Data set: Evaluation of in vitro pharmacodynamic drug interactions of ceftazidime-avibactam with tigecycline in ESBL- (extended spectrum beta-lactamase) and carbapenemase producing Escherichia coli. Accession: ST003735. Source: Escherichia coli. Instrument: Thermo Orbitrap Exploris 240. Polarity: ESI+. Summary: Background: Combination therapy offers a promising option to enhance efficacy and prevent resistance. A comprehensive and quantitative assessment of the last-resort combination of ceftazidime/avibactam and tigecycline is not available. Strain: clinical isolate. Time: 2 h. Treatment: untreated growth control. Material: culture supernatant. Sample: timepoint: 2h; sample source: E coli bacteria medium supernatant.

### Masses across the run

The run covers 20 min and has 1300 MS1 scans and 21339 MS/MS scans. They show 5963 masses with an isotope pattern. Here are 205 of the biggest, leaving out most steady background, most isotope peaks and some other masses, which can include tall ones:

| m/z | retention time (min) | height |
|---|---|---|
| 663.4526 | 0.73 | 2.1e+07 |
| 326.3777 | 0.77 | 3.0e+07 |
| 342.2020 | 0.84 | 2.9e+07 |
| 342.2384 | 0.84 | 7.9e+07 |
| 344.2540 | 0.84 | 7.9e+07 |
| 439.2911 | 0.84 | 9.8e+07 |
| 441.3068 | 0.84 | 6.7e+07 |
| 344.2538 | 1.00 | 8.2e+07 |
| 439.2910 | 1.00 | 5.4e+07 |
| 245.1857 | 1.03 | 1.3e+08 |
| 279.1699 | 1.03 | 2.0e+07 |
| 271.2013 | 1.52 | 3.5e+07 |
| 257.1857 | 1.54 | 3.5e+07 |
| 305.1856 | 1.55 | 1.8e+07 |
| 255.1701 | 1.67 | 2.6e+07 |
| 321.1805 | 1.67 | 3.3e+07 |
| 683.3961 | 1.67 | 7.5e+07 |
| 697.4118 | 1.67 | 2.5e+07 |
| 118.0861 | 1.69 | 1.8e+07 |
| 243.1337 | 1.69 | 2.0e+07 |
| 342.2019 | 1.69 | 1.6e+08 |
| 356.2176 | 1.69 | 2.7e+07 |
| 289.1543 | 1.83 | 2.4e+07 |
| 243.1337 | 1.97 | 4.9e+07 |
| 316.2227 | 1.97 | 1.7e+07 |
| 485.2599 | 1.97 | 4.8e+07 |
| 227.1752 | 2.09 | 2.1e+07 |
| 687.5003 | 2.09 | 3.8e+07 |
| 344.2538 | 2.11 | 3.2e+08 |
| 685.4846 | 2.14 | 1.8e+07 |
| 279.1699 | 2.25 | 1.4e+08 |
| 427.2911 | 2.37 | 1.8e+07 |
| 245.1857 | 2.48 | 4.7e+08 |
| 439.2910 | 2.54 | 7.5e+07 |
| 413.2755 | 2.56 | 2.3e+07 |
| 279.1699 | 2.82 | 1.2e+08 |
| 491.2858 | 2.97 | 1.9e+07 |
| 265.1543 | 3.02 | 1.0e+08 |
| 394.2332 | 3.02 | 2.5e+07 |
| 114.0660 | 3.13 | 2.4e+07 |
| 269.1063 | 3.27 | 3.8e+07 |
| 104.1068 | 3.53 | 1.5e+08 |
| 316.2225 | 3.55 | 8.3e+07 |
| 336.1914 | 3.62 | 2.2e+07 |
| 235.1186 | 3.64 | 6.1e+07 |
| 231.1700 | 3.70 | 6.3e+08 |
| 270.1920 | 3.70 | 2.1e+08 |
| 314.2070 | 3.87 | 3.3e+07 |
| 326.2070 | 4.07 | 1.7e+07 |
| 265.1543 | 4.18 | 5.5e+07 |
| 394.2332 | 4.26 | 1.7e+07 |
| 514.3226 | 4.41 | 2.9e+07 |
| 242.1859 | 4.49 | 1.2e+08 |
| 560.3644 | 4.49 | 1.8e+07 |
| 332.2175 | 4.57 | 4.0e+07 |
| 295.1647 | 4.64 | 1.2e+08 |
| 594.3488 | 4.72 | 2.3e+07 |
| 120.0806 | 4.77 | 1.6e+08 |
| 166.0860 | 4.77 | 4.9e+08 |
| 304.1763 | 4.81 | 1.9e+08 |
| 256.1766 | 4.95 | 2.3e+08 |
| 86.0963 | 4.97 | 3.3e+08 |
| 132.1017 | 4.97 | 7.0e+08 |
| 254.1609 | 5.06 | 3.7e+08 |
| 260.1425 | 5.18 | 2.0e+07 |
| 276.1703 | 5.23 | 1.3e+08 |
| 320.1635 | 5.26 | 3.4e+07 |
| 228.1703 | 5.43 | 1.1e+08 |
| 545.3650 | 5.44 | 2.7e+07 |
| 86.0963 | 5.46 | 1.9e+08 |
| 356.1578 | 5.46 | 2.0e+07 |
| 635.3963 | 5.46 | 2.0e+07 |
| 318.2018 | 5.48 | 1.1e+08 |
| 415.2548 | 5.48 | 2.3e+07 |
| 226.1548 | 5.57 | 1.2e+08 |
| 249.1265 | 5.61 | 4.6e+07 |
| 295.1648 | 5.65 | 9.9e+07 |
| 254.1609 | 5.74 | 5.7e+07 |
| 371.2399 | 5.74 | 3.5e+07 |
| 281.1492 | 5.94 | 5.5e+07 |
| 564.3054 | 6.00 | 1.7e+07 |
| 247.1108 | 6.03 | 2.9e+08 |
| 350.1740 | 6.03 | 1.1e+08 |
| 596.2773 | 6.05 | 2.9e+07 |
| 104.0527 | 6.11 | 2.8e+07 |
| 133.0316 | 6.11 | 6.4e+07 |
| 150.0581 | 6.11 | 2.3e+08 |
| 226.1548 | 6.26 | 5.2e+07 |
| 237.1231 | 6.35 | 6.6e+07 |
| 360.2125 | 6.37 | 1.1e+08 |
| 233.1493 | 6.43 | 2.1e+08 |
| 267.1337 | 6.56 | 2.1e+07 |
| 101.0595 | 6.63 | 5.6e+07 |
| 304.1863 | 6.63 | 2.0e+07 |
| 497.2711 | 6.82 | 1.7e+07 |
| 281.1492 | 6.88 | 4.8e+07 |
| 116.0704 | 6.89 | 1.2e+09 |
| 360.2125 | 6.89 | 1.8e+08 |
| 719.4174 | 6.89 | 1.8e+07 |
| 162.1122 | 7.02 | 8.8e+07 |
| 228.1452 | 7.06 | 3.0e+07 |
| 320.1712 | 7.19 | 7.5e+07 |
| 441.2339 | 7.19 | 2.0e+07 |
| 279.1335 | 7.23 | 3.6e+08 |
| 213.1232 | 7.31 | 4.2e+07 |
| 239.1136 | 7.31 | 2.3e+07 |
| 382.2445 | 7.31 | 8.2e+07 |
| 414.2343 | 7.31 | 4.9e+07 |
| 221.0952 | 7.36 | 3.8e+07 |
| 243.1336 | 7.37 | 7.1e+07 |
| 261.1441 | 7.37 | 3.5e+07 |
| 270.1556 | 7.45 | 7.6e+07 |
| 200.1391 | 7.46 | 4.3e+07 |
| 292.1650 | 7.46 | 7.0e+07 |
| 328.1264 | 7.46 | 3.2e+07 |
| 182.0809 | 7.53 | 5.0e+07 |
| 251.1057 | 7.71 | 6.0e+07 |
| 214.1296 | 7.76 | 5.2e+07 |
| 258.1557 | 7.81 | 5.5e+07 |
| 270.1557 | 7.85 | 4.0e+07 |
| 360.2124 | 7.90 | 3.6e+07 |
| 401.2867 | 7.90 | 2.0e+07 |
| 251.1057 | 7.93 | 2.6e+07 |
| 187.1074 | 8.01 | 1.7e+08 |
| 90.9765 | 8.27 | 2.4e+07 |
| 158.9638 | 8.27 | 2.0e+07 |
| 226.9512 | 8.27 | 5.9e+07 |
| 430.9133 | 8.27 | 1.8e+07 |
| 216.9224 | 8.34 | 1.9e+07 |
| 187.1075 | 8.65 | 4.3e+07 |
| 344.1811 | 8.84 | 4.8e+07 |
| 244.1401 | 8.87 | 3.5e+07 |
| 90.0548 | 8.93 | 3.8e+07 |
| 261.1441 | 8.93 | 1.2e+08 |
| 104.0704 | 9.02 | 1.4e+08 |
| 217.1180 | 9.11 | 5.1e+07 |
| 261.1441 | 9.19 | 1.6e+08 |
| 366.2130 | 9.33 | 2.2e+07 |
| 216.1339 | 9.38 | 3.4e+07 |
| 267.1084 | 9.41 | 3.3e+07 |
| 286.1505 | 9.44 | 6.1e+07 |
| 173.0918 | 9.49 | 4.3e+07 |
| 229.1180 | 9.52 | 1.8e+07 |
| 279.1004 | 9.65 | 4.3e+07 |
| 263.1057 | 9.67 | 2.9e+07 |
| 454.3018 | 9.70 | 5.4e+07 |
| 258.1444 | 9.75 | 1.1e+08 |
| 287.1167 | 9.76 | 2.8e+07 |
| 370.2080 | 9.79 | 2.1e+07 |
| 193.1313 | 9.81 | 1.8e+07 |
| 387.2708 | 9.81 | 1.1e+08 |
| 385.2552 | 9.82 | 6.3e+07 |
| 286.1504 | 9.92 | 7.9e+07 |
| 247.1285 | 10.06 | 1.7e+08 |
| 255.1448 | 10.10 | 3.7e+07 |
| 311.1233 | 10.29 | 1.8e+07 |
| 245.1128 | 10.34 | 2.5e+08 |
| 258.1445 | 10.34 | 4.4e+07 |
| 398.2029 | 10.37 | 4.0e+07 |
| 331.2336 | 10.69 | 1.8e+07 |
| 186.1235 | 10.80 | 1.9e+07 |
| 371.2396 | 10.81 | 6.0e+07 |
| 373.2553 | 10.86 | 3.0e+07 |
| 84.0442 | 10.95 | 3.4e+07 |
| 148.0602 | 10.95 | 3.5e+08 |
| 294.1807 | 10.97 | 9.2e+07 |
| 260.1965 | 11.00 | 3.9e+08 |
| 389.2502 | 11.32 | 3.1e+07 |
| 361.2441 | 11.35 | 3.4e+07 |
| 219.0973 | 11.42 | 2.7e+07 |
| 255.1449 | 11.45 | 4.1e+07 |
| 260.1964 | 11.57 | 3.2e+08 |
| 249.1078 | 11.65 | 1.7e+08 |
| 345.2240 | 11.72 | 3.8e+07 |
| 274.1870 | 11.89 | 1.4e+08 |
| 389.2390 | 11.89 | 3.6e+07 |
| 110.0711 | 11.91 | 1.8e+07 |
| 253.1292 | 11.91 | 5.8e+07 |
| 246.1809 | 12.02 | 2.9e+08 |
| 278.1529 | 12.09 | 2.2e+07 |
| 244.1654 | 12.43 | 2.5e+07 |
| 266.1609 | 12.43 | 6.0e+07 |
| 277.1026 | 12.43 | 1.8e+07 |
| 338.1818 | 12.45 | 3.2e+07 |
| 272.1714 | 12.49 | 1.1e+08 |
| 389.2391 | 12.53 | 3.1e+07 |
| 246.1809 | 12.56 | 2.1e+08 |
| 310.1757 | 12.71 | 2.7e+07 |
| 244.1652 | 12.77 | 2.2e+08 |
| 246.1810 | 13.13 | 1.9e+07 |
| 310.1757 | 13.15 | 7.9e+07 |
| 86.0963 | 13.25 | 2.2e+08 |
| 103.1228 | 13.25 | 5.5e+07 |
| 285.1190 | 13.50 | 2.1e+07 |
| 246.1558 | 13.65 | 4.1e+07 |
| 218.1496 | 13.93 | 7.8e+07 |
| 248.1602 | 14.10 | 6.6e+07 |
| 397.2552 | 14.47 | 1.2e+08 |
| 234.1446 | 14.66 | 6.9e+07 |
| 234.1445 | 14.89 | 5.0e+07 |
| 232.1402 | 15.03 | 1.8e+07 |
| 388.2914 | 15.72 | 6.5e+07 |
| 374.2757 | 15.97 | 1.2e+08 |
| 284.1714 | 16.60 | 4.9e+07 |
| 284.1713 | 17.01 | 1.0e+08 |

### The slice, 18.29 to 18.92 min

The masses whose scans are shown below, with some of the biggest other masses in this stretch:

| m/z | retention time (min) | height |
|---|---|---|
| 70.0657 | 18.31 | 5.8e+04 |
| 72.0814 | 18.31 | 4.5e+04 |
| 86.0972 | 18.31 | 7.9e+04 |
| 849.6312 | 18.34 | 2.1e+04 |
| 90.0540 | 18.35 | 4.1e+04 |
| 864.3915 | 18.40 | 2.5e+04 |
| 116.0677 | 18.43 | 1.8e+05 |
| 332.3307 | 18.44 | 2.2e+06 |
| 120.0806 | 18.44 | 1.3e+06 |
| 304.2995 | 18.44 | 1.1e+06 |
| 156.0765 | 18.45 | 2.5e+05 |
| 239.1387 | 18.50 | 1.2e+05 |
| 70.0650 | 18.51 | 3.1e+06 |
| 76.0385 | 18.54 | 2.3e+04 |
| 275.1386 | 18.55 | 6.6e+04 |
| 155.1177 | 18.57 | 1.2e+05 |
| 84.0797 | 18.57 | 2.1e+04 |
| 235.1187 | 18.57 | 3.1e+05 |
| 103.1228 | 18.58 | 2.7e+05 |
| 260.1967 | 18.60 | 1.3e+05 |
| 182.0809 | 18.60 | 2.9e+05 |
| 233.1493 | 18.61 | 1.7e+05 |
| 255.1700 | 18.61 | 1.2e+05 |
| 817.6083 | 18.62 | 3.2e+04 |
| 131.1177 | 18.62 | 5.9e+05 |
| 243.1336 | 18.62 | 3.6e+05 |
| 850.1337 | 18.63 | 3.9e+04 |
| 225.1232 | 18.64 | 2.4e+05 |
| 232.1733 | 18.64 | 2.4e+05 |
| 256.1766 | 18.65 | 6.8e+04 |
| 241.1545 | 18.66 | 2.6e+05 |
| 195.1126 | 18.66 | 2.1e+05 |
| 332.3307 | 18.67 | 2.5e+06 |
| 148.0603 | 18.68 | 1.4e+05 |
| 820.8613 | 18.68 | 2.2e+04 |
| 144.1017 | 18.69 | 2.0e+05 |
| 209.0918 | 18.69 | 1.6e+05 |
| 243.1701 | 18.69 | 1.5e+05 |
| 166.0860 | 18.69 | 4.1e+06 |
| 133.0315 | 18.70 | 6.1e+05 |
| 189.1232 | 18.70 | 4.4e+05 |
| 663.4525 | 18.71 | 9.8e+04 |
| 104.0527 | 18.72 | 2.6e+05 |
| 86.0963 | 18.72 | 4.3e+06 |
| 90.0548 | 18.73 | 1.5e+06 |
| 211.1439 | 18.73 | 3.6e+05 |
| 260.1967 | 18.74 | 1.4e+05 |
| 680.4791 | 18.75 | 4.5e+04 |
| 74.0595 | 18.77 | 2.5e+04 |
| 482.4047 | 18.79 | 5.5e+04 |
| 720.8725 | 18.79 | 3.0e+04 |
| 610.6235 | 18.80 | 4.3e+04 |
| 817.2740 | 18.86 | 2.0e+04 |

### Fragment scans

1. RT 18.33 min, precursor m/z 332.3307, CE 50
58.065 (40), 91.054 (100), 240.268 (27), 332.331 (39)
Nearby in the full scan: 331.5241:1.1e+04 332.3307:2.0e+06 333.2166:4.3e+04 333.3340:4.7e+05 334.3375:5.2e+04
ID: Ion formula C23H42N+; adduct and structure open. Confidence 1.00. Likely class: Benzene and substituted derivatives.

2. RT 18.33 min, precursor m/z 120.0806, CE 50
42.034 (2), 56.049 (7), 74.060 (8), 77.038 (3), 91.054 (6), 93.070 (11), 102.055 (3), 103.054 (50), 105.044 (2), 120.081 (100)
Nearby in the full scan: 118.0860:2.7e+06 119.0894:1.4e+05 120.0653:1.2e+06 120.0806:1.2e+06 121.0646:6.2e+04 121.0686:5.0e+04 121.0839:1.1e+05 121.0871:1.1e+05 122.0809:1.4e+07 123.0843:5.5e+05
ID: Ion formula C8H10N+; adduct and structure open. May be an in-source fragment. Confidence 1.00.

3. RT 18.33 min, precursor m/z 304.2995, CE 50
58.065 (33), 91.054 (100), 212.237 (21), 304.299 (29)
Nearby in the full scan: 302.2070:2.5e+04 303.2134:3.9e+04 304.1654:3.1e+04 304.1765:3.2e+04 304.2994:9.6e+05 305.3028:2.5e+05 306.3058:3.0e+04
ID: [M]+ of C21H38N: Benzododecinium, CCCCCCCCCCCC[N+](C)(C)Cc1ccccc1, or an isomer much like it. Confidence 0.97. Likely class: Benzene and substituted derivatives.

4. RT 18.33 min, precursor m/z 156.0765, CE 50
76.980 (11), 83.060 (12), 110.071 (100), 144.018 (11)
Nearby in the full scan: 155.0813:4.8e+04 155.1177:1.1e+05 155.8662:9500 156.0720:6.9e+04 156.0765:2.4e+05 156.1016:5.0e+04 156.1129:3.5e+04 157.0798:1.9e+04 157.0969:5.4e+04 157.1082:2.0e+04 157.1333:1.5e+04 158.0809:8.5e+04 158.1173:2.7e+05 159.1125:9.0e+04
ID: Ion formula C6H10N3O2+; adduct and structure open. Confidence 1.00.

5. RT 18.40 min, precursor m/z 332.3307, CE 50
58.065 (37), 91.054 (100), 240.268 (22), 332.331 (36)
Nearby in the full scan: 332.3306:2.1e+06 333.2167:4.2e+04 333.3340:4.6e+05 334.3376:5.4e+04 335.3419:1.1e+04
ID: Ion formula C23H42N+; adduct and structure open. Confidence 1.00. Likely class: Benzene and substituted derivatives.

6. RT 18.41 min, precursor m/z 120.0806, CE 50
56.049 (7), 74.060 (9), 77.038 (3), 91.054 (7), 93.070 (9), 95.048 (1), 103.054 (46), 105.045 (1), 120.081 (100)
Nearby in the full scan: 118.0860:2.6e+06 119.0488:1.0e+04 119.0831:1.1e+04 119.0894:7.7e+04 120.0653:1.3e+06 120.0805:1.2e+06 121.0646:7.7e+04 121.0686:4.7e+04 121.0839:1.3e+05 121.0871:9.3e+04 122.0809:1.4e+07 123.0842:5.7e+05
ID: Ion formula C8H10N+; adduct and structure open. May be an in-source fragment. Confidence 1.00.

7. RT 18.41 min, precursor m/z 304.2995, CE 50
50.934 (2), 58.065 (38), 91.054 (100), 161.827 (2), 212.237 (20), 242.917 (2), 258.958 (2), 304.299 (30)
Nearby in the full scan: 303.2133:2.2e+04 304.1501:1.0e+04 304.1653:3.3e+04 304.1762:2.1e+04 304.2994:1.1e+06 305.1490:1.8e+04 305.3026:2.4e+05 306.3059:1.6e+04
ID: Ion formula C21H38N+; adduct and structure open. Confidence 1.00. Likely class: Benzene and substituted derivatives.

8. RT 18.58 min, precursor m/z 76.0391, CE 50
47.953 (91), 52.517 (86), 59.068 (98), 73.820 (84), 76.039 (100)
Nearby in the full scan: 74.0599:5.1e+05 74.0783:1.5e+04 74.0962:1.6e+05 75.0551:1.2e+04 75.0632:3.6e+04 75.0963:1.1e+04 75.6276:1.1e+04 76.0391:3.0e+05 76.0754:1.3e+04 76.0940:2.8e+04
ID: Best ion formula, uncertain: C2H6NO2+. This scan alone may not settle the call. Much of the strong signal is not assigned to this ion.

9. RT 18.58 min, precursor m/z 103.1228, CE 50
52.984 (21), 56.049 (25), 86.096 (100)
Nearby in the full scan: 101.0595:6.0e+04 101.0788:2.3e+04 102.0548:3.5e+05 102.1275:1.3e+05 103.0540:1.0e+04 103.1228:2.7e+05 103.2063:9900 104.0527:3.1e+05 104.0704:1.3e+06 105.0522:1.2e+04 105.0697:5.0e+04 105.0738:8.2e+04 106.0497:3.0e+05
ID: Likely formula C5H14N2 ([M+H]+, ion C5H15N2+). Confidence 0.94. Likely class: Organonitrogen compounds.
Structure candidates for C5H14N2 [M+H]+, most likely first: 34% Cadaverine, NCCCCCN; 5% N-Isopropylethylenediamine, CC(C)NCCN; 5% Dimethylaminopropylamine, CN(C)CCCN; 56% none of these

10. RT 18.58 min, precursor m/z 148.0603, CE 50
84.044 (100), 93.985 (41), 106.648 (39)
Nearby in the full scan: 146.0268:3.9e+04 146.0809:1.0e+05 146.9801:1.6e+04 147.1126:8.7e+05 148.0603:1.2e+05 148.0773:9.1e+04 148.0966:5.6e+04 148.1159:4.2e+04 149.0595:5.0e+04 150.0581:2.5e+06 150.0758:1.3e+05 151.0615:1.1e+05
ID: Losses from the precursor: CH2O2 + H2O to 84.044. Likely formula C5H9NO4 ([M+H]+, ion C5H10NO4+). This scan alone may not settle the call. Confidence 0.78. The spectrum may be mixed.
Structure candidates for C5H9NO4 [M+H]+, most likely first: 33% glutamic acid, NC(CCC(=O)O)C(=O)O; 6% 4-Hydroxyglutamate semialdehyde, NC(CC(O)C=O)C(=O)O; 61% none of these

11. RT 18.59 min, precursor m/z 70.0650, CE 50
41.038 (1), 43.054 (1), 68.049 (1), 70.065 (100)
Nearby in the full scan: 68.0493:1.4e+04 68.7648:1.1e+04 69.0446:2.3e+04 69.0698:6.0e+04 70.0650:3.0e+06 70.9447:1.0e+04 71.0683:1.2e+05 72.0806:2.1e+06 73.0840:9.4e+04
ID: Losses from the precursor: HCN to 43.054. Ion formula C4H8N+; adduct and structure open. Confidence 0.99.

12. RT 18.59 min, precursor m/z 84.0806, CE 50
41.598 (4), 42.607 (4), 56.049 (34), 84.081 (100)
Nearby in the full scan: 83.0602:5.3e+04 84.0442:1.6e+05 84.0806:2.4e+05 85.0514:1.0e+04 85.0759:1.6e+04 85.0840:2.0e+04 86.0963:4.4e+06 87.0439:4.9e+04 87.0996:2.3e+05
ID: Losses from the precursor: C2H4 to 56.049. Likely formula C5H9N ([M+H]+, ion C5H10N+). This scan alone may not settle the call. Confidence 0.78.
Structure candidates for C5H9N [M+H]+, most likely first: 13% 2-Methylbutyronitrile, CCC(C)C#N; 3% 1-methyl-1-azaspiro[2.2]pentane, CN1CC12CC2; 84% none of these

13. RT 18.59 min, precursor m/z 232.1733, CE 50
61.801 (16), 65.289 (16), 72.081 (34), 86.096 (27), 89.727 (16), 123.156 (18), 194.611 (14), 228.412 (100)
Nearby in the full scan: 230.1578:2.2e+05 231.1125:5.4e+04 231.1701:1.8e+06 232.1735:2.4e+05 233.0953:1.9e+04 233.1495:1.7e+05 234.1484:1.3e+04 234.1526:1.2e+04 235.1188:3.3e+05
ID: Ion formula C11H23N2O3+; adduct and structure open. The selected precursor is its M+1 isotope peak.

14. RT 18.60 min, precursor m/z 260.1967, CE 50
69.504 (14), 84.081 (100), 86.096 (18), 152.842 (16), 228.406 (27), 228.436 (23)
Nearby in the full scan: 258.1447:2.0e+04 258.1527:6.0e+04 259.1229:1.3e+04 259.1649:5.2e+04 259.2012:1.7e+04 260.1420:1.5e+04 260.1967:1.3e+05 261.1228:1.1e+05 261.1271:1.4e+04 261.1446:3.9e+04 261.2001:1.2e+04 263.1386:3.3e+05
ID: Best ion formula, uncertain: C12H26N3O3+. Confidence 0.63. Likely class: Carboxylic acids and derivatives.
Structure candidates for C12H25N3O3 [M+H]+, most likely first: 10% H-Lys-Leu-OH, CC(C)CC(NC(=O)C(N)CCCCN)C(=O)O; 90% none of these

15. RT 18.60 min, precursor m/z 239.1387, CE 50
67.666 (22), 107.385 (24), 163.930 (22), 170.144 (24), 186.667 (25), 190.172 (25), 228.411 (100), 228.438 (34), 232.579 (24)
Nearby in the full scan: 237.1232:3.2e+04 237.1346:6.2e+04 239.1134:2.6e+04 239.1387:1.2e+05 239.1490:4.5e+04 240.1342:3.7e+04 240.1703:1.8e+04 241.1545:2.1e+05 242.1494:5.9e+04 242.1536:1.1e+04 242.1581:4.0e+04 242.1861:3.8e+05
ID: Best ion formula, uncertain: C12H19N2O3+. Much of the strong signal is not assigned to this ion.

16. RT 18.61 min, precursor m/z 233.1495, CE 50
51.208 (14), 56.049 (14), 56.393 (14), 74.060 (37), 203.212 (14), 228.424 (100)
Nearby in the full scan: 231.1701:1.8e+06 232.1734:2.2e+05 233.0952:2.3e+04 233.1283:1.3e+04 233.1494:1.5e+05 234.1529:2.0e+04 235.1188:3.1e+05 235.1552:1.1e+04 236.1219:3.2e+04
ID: Ion formula C10H21N2O4+; adduct and structure open. Much of the strong signal is not assigned to this ion.

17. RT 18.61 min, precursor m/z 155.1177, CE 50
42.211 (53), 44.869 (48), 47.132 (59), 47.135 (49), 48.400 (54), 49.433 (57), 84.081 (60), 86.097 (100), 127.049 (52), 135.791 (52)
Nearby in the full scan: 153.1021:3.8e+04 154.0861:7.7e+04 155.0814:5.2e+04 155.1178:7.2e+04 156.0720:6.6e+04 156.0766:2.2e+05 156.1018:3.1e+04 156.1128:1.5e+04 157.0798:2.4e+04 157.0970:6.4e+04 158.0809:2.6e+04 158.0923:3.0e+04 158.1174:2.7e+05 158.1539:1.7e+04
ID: Likely formula C8H14N2O ([M+H]+, ion C8H15N2O+). Much of the strong signal is not assigned to this ion.

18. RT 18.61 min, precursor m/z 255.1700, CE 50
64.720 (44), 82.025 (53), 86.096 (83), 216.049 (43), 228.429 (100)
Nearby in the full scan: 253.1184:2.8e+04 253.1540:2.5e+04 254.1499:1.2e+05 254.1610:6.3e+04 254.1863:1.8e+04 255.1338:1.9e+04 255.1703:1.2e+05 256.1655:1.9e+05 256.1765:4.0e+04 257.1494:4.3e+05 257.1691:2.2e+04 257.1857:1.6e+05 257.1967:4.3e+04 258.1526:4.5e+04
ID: Best ion formula, uncertain: C13H23N2O3+. Much of the strong signal is not assigned to this ion.

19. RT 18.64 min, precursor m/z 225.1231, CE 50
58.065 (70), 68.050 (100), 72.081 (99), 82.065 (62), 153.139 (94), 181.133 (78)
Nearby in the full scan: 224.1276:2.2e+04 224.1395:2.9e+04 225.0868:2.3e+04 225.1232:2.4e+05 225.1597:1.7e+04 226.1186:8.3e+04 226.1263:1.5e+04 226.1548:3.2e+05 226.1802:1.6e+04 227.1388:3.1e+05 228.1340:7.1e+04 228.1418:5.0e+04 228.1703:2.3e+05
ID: Ion formula C11H17N2O3+; adduct and structure open. Confidence 1.00.

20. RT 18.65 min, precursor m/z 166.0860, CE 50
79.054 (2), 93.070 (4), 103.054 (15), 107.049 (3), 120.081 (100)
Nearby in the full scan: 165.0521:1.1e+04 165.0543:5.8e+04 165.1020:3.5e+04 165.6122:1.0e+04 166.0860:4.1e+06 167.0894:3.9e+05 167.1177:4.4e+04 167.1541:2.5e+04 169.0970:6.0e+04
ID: Neutral formula C9H11NO2 ([M+H]+); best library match Phenylalanine, SMILES NC(Cc1ccccc1)C(=O)O. Compound class: Organic acids and derivatives > Carboxylic acids and derivatives.

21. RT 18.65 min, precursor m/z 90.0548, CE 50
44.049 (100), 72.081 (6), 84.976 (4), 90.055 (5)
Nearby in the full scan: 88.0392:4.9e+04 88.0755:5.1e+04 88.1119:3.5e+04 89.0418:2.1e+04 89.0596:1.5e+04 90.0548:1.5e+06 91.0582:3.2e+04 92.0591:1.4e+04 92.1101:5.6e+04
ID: Ion formula C3H8NO2+; adduct and structure open. Confidence 1.00.
Structure candidates for C3H7NO2 [M+H]+, most likely first: 5% Alanine, CC(N)C(=O)O; 4% Sarcosine, CNCC(=O)O; 3% beta-Alanine, NCCC(=O)O; 88% none of these

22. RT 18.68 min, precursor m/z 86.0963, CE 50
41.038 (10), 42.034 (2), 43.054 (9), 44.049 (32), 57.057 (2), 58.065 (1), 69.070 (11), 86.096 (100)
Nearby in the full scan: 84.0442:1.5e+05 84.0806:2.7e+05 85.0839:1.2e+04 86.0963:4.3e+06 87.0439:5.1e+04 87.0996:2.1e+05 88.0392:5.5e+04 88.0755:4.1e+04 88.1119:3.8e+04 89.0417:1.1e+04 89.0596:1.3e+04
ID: Ion formula C5H12N+; adduct and structure open. Confidence 1.00.

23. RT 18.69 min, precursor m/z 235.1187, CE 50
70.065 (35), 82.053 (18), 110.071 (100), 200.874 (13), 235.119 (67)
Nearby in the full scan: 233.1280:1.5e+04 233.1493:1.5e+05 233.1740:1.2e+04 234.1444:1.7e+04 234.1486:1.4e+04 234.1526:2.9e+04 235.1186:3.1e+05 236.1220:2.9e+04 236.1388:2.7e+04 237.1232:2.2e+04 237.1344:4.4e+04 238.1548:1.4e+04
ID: Cyclo(his-pro), O=C1C(Cc2cnc[nH]2)N=C(O)C2CCCN12; C11H14N4O2, [M+H]+. No standard was run. Confidence 0.96. Likely class: Carboxylic acids and derivatives.
Structure candidates for C11H14N4O2 [M+H]+, most likely first: 96% Cyclo(his-pro), O=C1C(Cc2cnc[nH]2)N=C(O)C2CCCN12; 4% none of these

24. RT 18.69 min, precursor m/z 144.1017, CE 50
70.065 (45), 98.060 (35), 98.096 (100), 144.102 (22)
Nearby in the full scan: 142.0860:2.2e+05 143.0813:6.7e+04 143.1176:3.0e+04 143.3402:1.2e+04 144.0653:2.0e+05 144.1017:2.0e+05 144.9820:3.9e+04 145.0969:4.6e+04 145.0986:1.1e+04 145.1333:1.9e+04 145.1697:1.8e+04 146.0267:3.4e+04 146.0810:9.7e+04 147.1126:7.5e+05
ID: Ion formula C7H14NO2+; adduct and structure open. Confidence 1.00.

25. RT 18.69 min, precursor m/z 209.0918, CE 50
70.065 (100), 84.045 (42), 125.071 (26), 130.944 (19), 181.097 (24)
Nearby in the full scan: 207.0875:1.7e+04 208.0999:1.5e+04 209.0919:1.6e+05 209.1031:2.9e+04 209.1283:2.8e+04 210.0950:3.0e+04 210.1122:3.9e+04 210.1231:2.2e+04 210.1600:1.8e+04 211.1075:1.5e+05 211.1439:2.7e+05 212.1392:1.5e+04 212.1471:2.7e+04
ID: Ion formula C10H13N2O3+; adduct and structure open. Confidence 0.99. Likely class: Carboxylic acids and derivatives.
Structure candidates for C10H14N2O4 [M+H-H2O]+, most likely first: 15% PyroGlu-Pro, O=C1CCC(C(=O)N2CCCC2C(=O)O)N1; 85% none of these

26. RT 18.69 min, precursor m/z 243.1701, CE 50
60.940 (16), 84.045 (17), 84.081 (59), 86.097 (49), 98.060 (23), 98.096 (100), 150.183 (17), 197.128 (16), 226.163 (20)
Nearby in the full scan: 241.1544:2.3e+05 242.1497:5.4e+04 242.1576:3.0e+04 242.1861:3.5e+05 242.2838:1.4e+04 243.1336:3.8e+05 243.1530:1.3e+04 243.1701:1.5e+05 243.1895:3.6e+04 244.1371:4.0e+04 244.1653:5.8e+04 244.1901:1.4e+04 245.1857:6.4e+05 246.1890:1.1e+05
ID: Ion formula C12H23N2O3+; adduct and structure open. Confidence 0.96.

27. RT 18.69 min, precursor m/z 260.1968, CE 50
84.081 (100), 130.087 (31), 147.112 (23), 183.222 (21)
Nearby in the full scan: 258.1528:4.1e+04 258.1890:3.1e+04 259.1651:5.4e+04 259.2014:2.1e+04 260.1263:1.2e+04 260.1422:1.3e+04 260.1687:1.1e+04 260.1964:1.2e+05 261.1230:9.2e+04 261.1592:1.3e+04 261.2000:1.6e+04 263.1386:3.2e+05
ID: Likely formula C12H25N3O3 ([M+H]+, ion C12H26N3O3+). Confidence 0.98. Likely class: Carboxylic acids and derivatives.

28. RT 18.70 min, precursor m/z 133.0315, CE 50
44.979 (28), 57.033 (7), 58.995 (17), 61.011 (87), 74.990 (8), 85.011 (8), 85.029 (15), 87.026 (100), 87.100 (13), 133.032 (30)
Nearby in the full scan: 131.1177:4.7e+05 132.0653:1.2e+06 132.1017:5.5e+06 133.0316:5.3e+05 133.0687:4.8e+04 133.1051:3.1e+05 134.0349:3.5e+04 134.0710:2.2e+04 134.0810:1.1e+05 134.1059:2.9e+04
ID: Ion formula C5H9O2S+; adduct and structure open. Confidence 1.00.

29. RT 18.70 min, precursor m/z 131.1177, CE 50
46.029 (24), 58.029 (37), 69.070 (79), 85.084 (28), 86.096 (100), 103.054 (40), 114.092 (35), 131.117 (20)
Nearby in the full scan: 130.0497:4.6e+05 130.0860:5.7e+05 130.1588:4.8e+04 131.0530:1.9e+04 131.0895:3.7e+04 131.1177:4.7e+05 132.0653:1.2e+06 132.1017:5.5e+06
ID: Likely formula C6H14N2O ([M+H]+, ion C6H15N2O+). Confidence 0.97. Likely class: Carboxylic acids and derivatives.
Structure candidates for C6H14N2O [M+H]+, most likely first: 45% N-(5-aminopentyl)formamide, NCCCCCNC=O; 55% none of these

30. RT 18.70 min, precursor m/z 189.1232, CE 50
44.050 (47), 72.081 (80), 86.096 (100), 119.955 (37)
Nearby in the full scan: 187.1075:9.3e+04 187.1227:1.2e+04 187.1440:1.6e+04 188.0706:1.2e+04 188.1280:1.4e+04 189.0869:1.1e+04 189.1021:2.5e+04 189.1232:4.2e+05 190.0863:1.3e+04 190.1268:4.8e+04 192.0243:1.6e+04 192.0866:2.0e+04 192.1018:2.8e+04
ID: Likely formula C8H16N2O3 ([M+H]+, ion C8H17N2O3+). Confidence 0.91. Likely class: Carboxylic acids and derivatives.

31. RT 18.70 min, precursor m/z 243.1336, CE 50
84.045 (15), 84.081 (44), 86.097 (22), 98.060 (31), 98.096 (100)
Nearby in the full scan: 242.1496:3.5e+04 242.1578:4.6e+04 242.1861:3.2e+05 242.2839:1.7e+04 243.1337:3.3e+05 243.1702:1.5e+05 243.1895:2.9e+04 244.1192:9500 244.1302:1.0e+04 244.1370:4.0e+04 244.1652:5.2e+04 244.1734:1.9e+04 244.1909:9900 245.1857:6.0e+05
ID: Ion formula C11H19N2O4+; adduct and structure open. Confidence 0.99.

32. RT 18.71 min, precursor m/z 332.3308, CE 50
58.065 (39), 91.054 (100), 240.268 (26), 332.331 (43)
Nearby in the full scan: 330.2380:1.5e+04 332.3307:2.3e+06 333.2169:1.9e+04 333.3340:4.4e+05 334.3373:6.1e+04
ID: [M]+ of C23H42N: Benzyl-dimethyl-tetradecylammonium, CCCCCCCCCCCCCC[N+](C)(C)Cc1ccccc1, or an isomer much like it. Confidence 0.97. Likely class: Benzene and substituted derivatives.

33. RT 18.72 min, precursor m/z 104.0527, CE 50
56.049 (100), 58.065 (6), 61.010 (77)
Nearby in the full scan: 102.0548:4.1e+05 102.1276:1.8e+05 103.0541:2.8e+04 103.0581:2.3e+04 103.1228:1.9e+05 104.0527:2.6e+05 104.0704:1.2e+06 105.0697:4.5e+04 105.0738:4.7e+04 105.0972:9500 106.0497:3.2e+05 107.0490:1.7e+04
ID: Ion formula C4H10NS+; adduct and structure open. May be an in-source fragment. Confidence 1.00.

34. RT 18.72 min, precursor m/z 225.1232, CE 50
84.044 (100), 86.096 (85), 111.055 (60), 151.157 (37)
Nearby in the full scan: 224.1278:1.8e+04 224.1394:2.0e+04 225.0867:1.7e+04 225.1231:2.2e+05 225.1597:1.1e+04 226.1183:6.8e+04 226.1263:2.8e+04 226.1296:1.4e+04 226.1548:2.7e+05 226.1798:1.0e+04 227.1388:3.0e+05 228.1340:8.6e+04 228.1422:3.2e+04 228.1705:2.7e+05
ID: Ion formula C11H17N2O3+; adduct and structure open. Confidence 0.98.
Structure candidates for C11H18N2O4 [M+H-H2O]+, most likely first: 14% Pyroglutamylleucine, CC(C)CC(NC(=O)C1CCC(=O)N1)C(=O)O; 86% none of these

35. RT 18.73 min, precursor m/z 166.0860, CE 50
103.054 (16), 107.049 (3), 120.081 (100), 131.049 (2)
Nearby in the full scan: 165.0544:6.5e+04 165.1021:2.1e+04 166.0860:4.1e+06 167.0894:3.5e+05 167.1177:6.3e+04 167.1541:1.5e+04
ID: Phenylalanine, C9H11NO2, [M+H]+, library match (level 2). SMILES NC(Cc1ccccc1)C(=O)O No standard was run, so an isomer is possible. Class: Organic acids and derivatives / Carboxylic acids and derivatives.

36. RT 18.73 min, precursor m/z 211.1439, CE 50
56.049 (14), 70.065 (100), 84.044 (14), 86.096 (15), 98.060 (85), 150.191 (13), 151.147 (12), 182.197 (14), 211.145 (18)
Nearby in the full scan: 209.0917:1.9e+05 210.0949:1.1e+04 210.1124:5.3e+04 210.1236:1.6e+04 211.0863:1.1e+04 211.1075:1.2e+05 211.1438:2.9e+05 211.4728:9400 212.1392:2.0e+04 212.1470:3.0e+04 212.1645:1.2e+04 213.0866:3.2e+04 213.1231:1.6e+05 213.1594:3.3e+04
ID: Ion formula C11H19N2O2+; adduct and structure open. Confidence 1.00. Likely class: Carboxylic acids and derivatives.

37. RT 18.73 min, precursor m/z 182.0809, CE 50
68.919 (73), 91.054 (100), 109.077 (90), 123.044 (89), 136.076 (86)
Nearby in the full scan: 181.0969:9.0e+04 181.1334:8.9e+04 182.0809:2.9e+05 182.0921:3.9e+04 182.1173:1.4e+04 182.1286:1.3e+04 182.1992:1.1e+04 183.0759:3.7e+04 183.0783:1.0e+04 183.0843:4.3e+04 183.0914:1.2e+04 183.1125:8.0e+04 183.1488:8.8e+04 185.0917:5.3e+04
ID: Likely formula C9H11NO3 ([M+H]+, ion C9H12NO3+). Confidence 0.91.
Structure candidates for C9H11NO3 [M+H]+, most likely first: 37% Tyrosine, NC(Cc1ccc(O)cc1)C(=O)O; 7% 3-Hydroxyphenylalanine, NC(Cc1cccc(O)c1)C(=O)O; 56% none of these

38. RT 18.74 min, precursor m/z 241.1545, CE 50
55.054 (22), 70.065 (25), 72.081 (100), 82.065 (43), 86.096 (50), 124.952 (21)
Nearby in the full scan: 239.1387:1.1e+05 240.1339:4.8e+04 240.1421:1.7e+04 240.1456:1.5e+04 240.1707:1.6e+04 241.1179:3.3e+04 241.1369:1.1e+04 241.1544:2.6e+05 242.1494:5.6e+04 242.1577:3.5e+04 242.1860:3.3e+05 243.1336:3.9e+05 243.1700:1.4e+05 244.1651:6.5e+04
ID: Ion formula C12H21N2O3+; adduct and structure open. Confidence 1.00. Likely class: Carboxylic acids and derivatives.

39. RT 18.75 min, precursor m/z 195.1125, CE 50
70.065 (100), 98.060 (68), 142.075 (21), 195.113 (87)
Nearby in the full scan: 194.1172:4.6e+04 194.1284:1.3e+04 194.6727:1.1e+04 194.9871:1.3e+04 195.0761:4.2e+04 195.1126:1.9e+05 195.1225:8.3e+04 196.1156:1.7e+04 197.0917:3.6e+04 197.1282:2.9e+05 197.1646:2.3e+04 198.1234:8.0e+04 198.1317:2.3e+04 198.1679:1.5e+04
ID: Ion formula C10H15N2O2+; adduct and structure open. Confidence 0.99.

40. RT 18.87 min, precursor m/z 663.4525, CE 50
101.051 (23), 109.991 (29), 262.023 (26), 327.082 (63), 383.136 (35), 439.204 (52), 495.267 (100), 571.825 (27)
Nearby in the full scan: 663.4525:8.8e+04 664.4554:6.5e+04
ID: Ion formula C42H64O4P+; adduct and structure open. This scan alone may not settle the call.

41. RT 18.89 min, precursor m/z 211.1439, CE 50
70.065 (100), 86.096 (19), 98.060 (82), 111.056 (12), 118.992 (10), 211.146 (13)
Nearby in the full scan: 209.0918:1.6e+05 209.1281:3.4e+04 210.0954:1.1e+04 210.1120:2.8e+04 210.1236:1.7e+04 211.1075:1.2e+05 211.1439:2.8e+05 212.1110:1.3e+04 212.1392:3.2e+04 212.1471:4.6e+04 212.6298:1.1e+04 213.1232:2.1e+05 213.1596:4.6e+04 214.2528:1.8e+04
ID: Likely formula C11H18N2O2 ([M+H]+, ion C11H19N2O2+). Confidence 0.89. Likely class: Carboxylic acids and derivatives.

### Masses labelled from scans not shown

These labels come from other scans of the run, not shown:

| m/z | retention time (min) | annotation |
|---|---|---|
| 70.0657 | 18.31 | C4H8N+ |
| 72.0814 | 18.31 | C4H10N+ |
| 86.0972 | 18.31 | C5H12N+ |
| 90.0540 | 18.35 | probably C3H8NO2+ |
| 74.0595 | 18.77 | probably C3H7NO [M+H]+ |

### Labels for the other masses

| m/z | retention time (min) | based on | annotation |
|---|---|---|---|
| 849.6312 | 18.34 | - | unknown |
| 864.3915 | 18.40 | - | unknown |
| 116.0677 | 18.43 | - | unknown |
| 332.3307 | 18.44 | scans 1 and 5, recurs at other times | C23H42N+ (perhaps background, or a peak's tail) |
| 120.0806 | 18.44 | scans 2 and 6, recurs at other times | C8H10N+ (perhaps background, or a peak's tail) |
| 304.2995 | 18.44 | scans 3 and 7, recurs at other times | Benzododecinium or an isomer, C21H38N [M]+, usually a lab contaminant (perhaps background, or a peak's tail) |
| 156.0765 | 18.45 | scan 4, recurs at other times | C6H10N3O2+ (perhaps background, or a peak's tail) |
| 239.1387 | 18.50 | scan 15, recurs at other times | tentatively C12H19N2O3+ (the spectrum may be mixed) (perhaps background, or a peak's tail) |
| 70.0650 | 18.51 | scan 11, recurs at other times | C4H8N+ (perhaps background, or a peak's tail) |
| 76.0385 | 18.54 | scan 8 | tentatively C2H6NO2+ (the spectrum may be mixed) |
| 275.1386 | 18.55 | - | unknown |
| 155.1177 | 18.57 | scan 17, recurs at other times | probably C8H14N2O [M+H]+ (the spectrum may be mixed) (perhaps background, or a peak's tail) |
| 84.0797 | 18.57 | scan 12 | probably C5H9N [M+H]+ |
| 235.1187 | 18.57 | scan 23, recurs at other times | Cyclo(his-pro), C11H14N4O2 [M+H]+ (perhaps background, or a peak's tail) |
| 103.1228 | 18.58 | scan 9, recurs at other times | probably C5H14N2 [M+H]+ (perhaps background, or a peak's tail) |
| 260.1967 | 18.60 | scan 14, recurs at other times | tentatively C12H26N3O3+ (perhaps background, or a peak's tail) |
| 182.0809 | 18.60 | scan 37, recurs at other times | probably C9H11NO3 [M+H]+ (perhaps background, or a peak's tail) |
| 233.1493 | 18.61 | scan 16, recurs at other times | probably C10H21N2O4+ (the spectrum may be mixed) (perhaps background, or a peak's tail) |
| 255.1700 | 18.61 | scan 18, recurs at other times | tentatively C13H23N2O3+ (the spectrum may be mixed) (perhaps background, or a peak's tail) |
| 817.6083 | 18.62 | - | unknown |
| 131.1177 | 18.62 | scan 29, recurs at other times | probably C6H14N2O [M+H]+ (perhaps background, or a peak's tail) |
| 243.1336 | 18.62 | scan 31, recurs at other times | C11H19N2O4+ (perhaps background, or a peak's tail) |
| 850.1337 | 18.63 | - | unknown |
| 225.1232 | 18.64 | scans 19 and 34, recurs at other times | C11H17N2O3+ (perhaps background, or a peak's tail) |
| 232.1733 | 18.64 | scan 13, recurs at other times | perhaps an isotope peak of C11H23N2O3+ (perhaps background, or a peak's tail) |
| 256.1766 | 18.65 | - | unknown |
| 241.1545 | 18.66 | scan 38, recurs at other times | C12H21N2O3+ (perhaps background, or a peak's tail) |
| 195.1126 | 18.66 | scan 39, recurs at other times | C10H15N2O2+ (perhaps background, or a peak's tail) |
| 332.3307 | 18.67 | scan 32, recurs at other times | Benzyl-dimethyl-tetradecylammonium or an isomer, C23H42N [M]+, usually a lab contaminant (perhaps background, or a peak's tail) |
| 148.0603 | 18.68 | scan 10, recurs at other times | probably C5H9NO4 [M+H]+ (the spectrum may be mixed) (perhaps background, or a peak's tail) |
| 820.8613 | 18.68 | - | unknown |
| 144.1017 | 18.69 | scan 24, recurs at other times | C7H14NO2+ (perhaps background, or a peak's tail) |
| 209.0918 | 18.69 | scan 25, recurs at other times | C10H13N2O3+ (perhaps background, or a peak's tail) |
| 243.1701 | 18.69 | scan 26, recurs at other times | C12H23N2O3+ (perhaps background, or a peak's tail) |
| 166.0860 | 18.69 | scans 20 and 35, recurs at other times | putatively Phenylalanine, C9H11NO2 [M+H]+ (perhaps background, or a peak's tail) |
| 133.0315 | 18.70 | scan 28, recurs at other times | C5H9O2S+ (perhaps background, or a peak's tail) |
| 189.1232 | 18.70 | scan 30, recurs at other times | probably C8H16N2O3 [M+H]+ (perhaps background, or a peak's tail) |
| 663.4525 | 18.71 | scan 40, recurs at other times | probably C42H64O4P+ (perhaps background, or a peak's tail) |
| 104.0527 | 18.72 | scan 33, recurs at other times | C4H10NS+ (perhaps background, or a peak's tail) |
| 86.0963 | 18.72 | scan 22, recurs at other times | C5H12N+ (perhaps background, or a peak's tail) |
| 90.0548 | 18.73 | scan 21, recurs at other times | C3H8NO2+ (perhaps background, or a peak's tail) |
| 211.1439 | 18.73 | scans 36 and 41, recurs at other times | probably C11H18N2O2 [M+H]+ (perhaps background, or a peak's tail) |
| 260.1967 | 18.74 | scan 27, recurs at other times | probably C12H25N3O3 [M+H]+ (perhaps background, or a peak's tail) |
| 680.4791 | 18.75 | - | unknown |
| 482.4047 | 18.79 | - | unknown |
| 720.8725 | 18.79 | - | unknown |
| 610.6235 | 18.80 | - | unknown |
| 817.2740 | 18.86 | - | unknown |